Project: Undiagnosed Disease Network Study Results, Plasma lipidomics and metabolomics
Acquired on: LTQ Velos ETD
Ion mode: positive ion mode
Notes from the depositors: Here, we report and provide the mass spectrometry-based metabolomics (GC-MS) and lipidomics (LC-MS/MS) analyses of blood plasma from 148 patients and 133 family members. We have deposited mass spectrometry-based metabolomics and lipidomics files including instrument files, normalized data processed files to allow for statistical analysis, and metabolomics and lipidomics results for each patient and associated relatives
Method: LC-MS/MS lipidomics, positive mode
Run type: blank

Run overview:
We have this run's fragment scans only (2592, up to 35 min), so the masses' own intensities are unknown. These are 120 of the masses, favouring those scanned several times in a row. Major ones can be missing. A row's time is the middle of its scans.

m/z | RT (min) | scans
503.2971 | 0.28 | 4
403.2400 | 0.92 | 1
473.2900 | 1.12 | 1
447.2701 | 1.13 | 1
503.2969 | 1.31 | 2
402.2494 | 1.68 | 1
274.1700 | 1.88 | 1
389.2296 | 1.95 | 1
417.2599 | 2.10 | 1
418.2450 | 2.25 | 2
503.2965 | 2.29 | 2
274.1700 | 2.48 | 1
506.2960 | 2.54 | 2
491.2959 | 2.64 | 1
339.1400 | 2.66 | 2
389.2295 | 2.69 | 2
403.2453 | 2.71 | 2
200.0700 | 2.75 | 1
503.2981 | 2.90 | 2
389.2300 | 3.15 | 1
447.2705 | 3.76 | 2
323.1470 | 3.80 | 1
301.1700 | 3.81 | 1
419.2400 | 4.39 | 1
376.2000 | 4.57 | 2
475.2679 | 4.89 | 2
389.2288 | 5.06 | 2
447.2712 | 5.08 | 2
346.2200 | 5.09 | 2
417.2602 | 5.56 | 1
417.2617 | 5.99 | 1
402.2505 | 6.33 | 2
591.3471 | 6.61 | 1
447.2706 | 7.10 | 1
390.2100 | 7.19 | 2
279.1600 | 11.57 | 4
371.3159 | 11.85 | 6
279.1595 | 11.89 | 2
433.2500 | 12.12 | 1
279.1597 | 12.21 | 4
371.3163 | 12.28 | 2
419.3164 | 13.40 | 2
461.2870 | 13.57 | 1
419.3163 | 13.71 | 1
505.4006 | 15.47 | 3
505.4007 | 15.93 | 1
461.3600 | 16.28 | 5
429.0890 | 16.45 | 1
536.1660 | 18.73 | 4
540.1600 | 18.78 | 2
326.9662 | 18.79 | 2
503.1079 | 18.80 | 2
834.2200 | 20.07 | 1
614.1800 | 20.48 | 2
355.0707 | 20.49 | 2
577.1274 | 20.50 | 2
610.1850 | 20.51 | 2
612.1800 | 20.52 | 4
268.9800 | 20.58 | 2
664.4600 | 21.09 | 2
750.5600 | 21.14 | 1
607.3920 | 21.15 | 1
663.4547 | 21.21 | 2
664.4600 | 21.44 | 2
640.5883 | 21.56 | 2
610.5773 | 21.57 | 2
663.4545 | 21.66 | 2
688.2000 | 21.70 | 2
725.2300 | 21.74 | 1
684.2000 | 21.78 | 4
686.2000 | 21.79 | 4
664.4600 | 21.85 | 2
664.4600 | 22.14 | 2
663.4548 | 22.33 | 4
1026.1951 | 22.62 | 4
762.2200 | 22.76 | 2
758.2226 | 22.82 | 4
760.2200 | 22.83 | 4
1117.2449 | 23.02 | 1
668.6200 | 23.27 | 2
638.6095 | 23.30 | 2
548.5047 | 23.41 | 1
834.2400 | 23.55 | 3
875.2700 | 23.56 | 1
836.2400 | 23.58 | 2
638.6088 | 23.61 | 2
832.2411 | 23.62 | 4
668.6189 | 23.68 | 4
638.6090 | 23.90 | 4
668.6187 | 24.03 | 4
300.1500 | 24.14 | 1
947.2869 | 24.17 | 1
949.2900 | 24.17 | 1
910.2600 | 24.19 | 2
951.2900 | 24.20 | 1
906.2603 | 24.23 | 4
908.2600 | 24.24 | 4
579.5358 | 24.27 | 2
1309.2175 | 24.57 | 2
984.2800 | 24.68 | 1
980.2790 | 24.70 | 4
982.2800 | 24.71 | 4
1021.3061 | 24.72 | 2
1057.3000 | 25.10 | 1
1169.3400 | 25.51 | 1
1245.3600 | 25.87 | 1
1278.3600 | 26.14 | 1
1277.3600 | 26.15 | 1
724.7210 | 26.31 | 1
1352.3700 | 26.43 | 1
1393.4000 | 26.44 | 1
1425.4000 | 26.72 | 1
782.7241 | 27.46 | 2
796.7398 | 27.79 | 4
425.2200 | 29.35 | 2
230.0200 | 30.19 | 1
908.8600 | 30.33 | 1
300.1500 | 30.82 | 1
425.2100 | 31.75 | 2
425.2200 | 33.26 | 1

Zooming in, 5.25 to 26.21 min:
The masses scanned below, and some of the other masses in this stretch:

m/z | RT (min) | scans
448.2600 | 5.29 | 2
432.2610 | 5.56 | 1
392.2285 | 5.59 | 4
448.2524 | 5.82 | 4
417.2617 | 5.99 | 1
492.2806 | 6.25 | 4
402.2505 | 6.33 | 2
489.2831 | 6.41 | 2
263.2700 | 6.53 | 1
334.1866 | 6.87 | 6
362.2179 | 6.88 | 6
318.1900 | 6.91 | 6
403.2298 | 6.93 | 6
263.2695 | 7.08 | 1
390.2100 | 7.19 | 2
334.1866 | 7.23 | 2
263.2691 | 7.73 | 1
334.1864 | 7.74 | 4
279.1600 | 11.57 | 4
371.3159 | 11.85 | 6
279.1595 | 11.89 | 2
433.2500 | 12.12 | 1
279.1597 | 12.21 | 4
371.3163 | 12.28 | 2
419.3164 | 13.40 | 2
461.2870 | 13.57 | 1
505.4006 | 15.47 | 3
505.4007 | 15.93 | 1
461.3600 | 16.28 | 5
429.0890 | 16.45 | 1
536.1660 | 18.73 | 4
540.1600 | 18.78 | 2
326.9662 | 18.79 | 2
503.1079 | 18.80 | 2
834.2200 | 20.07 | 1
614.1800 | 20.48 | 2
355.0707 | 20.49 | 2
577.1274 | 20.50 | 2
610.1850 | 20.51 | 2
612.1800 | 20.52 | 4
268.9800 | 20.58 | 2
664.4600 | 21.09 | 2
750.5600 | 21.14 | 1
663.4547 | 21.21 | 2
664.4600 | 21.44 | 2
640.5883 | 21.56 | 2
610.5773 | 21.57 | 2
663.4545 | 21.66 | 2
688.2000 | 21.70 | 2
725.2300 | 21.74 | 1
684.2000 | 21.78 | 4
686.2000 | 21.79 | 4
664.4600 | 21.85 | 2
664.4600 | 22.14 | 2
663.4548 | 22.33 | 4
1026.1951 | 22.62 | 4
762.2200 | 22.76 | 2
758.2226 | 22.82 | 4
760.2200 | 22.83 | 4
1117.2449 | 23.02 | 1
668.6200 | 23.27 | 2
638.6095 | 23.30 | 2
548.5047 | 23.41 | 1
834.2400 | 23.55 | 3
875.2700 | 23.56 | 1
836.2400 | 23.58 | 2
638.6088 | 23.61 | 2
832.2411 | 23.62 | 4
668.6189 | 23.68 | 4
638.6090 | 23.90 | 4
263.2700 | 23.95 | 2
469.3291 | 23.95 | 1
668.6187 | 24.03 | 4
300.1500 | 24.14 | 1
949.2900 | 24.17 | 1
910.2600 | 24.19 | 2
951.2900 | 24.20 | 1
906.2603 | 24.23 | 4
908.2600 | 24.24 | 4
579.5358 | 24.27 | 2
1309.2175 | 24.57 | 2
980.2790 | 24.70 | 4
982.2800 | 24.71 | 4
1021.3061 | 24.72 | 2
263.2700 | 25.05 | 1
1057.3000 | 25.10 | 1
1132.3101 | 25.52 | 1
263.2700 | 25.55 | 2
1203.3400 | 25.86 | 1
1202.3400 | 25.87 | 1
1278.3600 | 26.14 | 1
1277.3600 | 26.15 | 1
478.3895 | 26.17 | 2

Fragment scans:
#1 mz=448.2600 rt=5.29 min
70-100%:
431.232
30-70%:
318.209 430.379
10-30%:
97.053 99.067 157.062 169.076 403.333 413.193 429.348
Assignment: Tentative composition C27H34N3O3+.

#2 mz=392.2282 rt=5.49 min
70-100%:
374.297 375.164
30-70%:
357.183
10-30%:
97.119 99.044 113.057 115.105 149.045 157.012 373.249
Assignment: Tentative composition C18H34NO8+. Much of the strong signal is not assigned to this ion.

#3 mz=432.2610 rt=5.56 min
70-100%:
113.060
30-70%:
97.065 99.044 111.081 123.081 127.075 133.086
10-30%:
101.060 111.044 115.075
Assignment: Small ions: 133.086 C6H13O3+, 127.075 C7H11O2+, 123.081 C8H11O+, 115.075 C6H11O2+, 113.060 C6H9O2+, 111.081 C7H11O+, 111.044 C6H7O2+, 101.060 C5H9O2+, 99.044 C5H7O2+, 97.065 C6H9O+. Commonly read as 133.086 (polyethylene glycol unit), though other structures fit. Tentative formulas, best first: C21H38NO8+ 0.13; C22H42NO3S2+ 0.12.

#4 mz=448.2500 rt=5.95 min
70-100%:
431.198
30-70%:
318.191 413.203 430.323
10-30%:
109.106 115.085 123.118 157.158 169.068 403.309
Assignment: Small ions: 123.118 C9H15+.

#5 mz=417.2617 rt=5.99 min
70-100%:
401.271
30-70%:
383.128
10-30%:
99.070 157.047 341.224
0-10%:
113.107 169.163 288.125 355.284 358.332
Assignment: Tentative composition C18H42O8P+. This ion alone may not settle the call. Much of the strong signal is not assigned to this ion.

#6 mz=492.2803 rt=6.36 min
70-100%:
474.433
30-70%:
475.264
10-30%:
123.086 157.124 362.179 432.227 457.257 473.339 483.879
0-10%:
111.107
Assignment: Ion formula C23H42NO10+; adduct and structure open. This scan alone may not settle the call. Much of the strong signal is not assigned to this ion.

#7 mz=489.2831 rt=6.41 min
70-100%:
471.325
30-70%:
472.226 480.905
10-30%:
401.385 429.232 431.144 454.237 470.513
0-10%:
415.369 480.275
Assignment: Tentative composition C26H42NaO7+. This scan alone may not settle the call. Much of the strong signal is not assigned to this ion.

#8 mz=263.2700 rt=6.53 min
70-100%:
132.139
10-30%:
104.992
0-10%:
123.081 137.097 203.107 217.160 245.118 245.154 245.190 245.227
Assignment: Tentative composition C14H35N2O2+. Confidence 0.74.
Assigned peaks:
132.139 = C7H18NO+

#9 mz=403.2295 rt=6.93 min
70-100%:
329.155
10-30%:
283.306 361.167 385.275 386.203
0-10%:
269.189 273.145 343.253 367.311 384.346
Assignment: Precursor loses NH3 to 386.203. Tentative formulas, best first: C15H35N2O10+ 0.11.

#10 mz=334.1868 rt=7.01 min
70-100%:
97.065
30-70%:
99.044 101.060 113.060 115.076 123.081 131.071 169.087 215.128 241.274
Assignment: Ion C15H28NO7+, likely [M+NH4]+ of C15H24O7; structure open. This scan alone may not settle the call. Confidence 0.75.
Assigned peaks:
97.065 = C6H9O+
99.044 = C5H7O2+
101.060 = C5H9O2+
113.060 = C6H9O2+
115.076 = C6H11O2+
123.081 = C8H11O+
131.071 = C6H11O3+
169.087 = C9H13O3+
215.128 = C11H19O4+

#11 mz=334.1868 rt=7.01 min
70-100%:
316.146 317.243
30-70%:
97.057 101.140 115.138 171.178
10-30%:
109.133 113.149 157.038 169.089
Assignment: Ion formula C15H28NO7+; adduct and structure open. This scan alone may not settle the call. Much of the strong signal is not assigned to this ion.

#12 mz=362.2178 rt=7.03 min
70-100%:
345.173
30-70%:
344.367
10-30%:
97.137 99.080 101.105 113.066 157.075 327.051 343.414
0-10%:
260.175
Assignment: Ion formula C17H32NO7+; adduct and structure open. This scan alone may not settle the call. Much of the strong signal is not assigned to this ion.

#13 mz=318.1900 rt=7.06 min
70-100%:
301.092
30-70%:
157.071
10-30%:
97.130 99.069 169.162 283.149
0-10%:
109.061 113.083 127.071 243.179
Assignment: Ion formula C15H28NO6+; adduct and structure open. This scan alone may not settle the call. Much of the strong signal is not assigned to this ion.

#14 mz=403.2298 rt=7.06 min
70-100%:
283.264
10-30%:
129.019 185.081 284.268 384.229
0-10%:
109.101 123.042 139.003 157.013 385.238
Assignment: Small ions: 157.013 C6H5O5+, 129.019 C5H5O4+.

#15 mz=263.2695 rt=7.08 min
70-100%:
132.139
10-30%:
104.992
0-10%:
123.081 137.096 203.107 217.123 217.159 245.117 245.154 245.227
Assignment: Tentative composition C14H35N2O2+. Confidence 0.74.
Assigned peaks:
132.139 = C7H18NO+

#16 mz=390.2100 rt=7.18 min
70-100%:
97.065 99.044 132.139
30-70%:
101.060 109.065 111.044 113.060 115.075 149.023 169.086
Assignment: Small ions: 132.139 C7H18NO+, 115.075 C6H11O2+, 113.060 C6H9O2+, 111.044 C6H7O2+, 109.065 C7H9O+, 101.060 C5H9O2+, 99.044 C5H7O2+, 97.065 C6H9O+. Tentative formulas, best first: C22H32NO3S+ 0.38.

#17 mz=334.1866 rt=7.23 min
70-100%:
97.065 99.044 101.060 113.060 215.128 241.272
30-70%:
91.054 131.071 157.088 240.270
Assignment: Ion formula C15H28NO7+; adduct and structure open. This scan alone may not settle the call. Confidence 0.94.
Assigned peaks:
91.054 = C7H7+
97.065 = C6H9O+
99.044 = C5H7O2+
101.060 = C5H9O2+
113.060 = C6H9O2+
131.071 = C6H11O3+
215.128 = C11H19O4+

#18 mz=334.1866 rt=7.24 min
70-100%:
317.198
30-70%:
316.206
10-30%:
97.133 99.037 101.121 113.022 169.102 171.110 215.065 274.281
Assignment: Ion formula C15H28NO7+; adduct and structure open. This scan alone may not settle the call. Much of the strong signal is not assigned to this ion.

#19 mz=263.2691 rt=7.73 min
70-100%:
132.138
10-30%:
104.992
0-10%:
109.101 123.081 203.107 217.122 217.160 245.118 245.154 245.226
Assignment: Tentative composition C14H35N2O2+. Confidence 0.74.
Assigned peaks:
132.138 = C7H18NO+

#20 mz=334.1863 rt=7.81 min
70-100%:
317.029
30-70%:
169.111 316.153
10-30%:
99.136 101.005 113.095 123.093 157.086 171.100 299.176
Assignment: Ion formula C15H28NO7+; adduct and structure open. This scan alone may not settle the call. Much of the strong signal is not assigned to this ion.

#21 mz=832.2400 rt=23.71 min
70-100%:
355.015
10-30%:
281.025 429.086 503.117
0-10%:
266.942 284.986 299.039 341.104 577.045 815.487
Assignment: Likely siloxane background ion. This scan alone may not settle the call. Confidence 0.93.

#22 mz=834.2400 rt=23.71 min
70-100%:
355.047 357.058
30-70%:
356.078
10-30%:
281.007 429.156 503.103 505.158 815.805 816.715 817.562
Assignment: Likely siloxane background ion. This scan alone may not settle the call. Confidence 0.93.

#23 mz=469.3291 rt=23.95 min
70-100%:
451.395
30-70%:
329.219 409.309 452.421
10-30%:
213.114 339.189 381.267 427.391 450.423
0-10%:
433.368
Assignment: Tentative composition C28H46NaO4+. This ion alone may not settle the call.

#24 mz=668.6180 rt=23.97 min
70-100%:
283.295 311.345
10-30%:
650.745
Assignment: Tentative composition C41H82NO5+. This scan alone may not settle the call. Much of the strong signal is not assigned to this ion.

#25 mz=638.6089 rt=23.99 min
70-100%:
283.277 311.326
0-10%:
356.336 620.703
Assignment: Tentative composition C40H80NO4+. This scan alone may not settle the call. Much of the strong signal is not assigned to this ion.

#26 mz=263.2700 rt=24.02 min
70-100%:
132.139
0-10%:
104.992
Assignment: Tentative composition C14H35N2O2+. Confidence 0.74.
Assigned peaks:
132.139 = C7H18NO+

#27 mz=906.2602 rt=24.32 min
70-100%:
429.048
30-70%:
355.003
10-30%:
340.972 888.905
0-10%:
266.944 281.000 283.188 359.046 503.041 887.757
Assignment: Likely siloxane background ion. This scan alone may not settle the call. Confidence 0.93.

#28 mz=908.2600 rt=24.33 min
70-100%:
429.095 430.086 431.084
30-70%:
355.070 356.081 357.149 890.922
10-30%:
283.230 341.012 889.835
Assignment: Likely siloxane background ion. This scan alone may not settle the call. Confidence 0.93.

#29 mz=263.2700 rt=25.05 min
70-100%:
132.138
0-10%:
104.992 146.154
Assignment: Tentative composition C14H35N2O2+. Confidence 0.74.
Assigned peaks:
132.138 = C7H18NO+

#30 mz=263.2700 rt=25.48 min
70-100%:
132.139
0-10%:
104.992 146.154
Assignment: Tentative composition C14H35N2O2+. Confidence 0.74.
Assigned peaks:
132.139 = C7H18NO+

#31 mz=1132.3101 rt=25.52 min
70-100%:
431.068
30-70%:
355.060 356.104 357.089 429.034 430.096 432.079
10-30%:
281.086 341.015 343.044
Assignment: Likely siloxane background ion. This scan alone may not settle the call. Confidence 0.93.

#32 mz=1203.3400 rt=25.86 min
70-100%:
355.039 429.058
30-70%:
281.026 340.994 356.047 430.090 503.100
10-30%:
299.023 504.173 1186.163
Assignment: Likely siloxane background ion. This scan alone may not settle the call. Confidence 0.93.

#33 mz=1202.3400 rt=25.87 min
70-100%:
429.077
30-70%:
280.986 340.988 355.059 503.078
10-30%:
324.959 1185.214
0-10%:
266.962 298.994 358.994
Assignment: Likely siloxane background ion. This scan alone may not settle the call. Confidence 0.93.

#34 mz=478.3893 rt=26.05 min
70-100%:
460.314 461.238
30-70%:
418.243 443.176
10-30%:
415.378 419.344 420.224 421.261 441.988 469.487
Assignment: Tentative composition C29H52NO4+. This scan alone may not settle the call. Much of the strong signal is not assigned to this ion.

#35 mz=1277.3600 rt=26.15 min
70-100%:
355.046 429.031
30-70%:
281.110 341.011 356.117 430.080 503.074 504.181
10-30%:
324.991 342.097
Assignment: Likely siloxane background ion. This scan alone may not settle the call. Confidence 0.93.

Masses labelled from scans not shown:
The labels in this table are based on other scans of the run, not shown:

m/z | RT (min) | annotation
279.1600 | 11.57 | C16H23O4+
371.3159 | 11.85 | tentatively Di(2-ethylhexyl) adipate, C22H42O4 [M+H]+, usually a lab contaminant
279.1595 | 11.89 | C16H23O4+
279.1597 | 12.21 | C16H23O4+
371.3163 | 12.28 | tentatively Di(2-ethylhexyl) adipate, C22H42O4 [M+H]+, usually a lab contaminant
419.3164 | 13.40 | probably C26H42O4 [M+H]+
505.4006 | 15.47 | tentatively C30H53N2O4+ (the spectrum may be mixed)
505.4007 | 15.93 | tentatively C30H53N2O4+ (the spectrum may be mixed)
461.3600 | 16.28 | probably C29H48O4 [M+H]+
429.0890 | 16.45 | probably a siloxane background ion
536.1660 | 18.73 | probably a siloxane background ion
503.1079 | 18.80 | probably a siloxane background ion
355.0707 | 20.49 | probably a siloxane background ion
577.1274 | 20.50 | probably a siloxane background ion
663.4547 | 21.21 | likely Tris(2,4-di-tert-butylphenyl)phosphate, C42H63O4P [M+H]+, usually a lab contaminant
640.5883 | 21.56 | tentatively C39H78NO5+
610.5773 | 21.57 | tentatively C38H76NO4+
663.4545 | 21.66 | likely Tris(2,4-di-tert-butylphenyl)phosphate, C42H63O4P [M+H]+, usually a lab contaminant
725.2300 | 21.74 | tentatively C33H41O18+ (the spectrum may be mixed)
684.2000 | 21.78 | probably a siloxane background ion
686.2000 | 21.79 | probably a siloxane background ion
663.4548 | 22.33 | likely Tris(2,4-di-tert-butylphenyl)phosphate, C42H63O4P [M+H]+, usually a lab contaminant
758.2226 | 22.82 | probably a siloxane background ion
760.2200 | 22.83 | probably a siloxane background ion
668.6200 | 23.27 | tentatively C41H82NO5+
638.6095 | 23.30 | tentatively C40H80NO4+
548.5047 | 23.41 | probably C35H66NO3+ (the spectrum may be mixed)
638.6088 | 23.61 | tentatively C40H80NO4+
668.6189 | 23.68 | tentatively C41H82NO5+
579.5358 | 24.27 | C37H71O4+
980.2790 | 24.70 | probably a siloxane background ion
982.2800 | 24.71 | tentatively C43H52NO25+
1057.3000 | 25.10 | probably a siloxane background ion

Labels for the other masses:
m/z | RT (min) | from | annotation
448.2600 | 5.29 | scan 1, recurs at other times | tentatively C27H34N3O3+ (perhaps background, or a peak's tail)
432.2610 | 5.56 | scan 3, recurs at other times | unassigned (perhaps background, or a peak's tail)
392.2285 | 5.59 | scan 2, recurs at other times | tentatively C18H34NO8+ (the spectrum may be mixed) (perhaps background, or a peak's tail)
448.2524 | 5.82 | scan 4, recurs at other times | unassigned (perhaps background, or a peak's tail)
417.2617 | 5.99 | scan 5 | tentatively C18H42O8P+ (the spectrum may be mixed)
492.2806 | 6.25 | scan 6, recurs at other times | probably C23H42NO10+ (the spectrum may be mixed) (perhaps background, or a peak's tail)
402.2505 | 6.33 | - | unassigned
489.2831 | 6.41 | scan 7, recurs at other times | tentatively C26H42NaO7+ (the spectrum may be mixed) (perhaps background, or a peak's tail)
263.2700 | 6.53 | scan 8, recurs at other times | tentatively C14H35N2O2+ (perhaps background, or a peak's tail)
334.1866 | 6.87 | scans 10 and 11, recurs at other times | probably C15H24O7 [M+NH4]+ (perhaps background, or a peak's tail)
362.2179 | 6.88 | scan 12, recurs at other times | probably C17H32NO7+ (the spectrum may be mixed) (perhaps background, or a peak's tail)
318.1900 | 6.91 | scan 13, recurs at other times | probably C15H28NO6+ (the spectrum may be mixed) (perhaps background, or a peak's tail)
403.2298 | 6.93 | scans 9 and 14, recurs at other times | unassigned (perhaps background, or a peak's tail)
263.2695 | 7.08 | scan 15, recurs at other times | tentatively C14H35N2O2+ (perhaps background, or a peak's tail)
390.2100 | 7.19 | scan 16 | unassigned
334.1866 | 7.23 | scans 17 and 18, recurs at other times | probably C15H28NO7+ (perhaps background, or a peak's tail)
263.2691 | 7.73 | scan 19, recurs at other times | tentatively C14H35N2O2+ (perhaps background, or a peak's tail)
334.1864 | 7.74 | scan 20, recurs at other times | probably C15H28NO7+ (the spectrum may be mixed) (perhaps background, or a peak's tail)
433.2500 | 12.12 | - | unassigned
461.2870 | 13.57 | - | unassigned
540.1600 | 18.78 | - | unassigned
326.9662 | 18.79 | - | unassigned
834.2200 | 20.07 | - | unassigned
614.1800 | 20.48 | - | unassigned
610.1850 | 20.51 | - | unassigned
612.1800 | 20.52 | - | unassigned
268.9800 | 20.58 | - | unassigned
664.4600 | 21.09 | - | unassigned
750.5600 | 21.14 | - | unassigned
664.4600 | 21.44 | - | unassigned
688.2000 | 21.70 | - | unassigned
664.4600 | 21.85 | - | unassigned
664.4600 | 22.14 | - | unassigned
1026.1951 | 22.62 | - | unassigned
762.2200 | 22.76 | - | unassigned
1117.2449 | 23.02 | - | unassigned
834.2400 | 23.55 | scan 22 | probably a siloxane background ion
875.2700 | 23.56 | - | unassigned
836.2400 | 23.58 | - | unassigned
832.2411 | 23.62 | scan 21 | probably a siloxane background ion
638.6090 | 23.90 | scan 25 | tentatively C40H80NO4+ (the spectrum may be mixed)
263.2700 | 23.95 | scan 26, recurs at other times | tentatively C14H35N2O2+ (perhaps background, or a peak's tail)
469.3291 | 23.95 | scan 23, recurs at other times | tentatively C28H46NaO4+ (perhaps background, or a peak's tail)
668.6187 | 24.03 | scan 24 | tentatively C41H82NO5+ (the spectrum may be mixed)
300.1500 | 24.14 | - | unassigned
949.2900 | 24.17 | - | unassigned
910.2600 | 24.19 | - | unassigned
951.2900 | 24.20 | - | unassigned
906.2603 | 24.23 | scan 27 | probably a siloxane background ion
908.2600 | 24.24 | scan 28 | probably a siloxane background ion
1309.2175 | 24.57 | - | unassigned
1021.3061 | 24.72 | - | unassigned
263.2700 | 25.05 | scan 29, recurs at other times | tentatively C14H35N2O2+ (perhaps background, or a peak's tail)
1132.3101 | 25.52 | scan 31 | probably a siloxane background ion
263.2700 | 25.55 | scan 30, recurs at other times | tentatively C14H35N2O2+ (perhaps background, or a peak's tail)
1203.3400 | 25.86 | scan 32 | probably a siloxane background ion
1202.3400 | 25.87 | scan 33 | probably a siloxane background ion
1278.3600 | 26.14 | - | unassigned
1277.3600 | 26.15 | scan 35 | probably a siloxane background ion
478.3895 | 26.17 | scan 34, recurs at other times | tentatively C29H52NO4+ (the spectrum may be mixed) (perhaps background, or a peak's tail)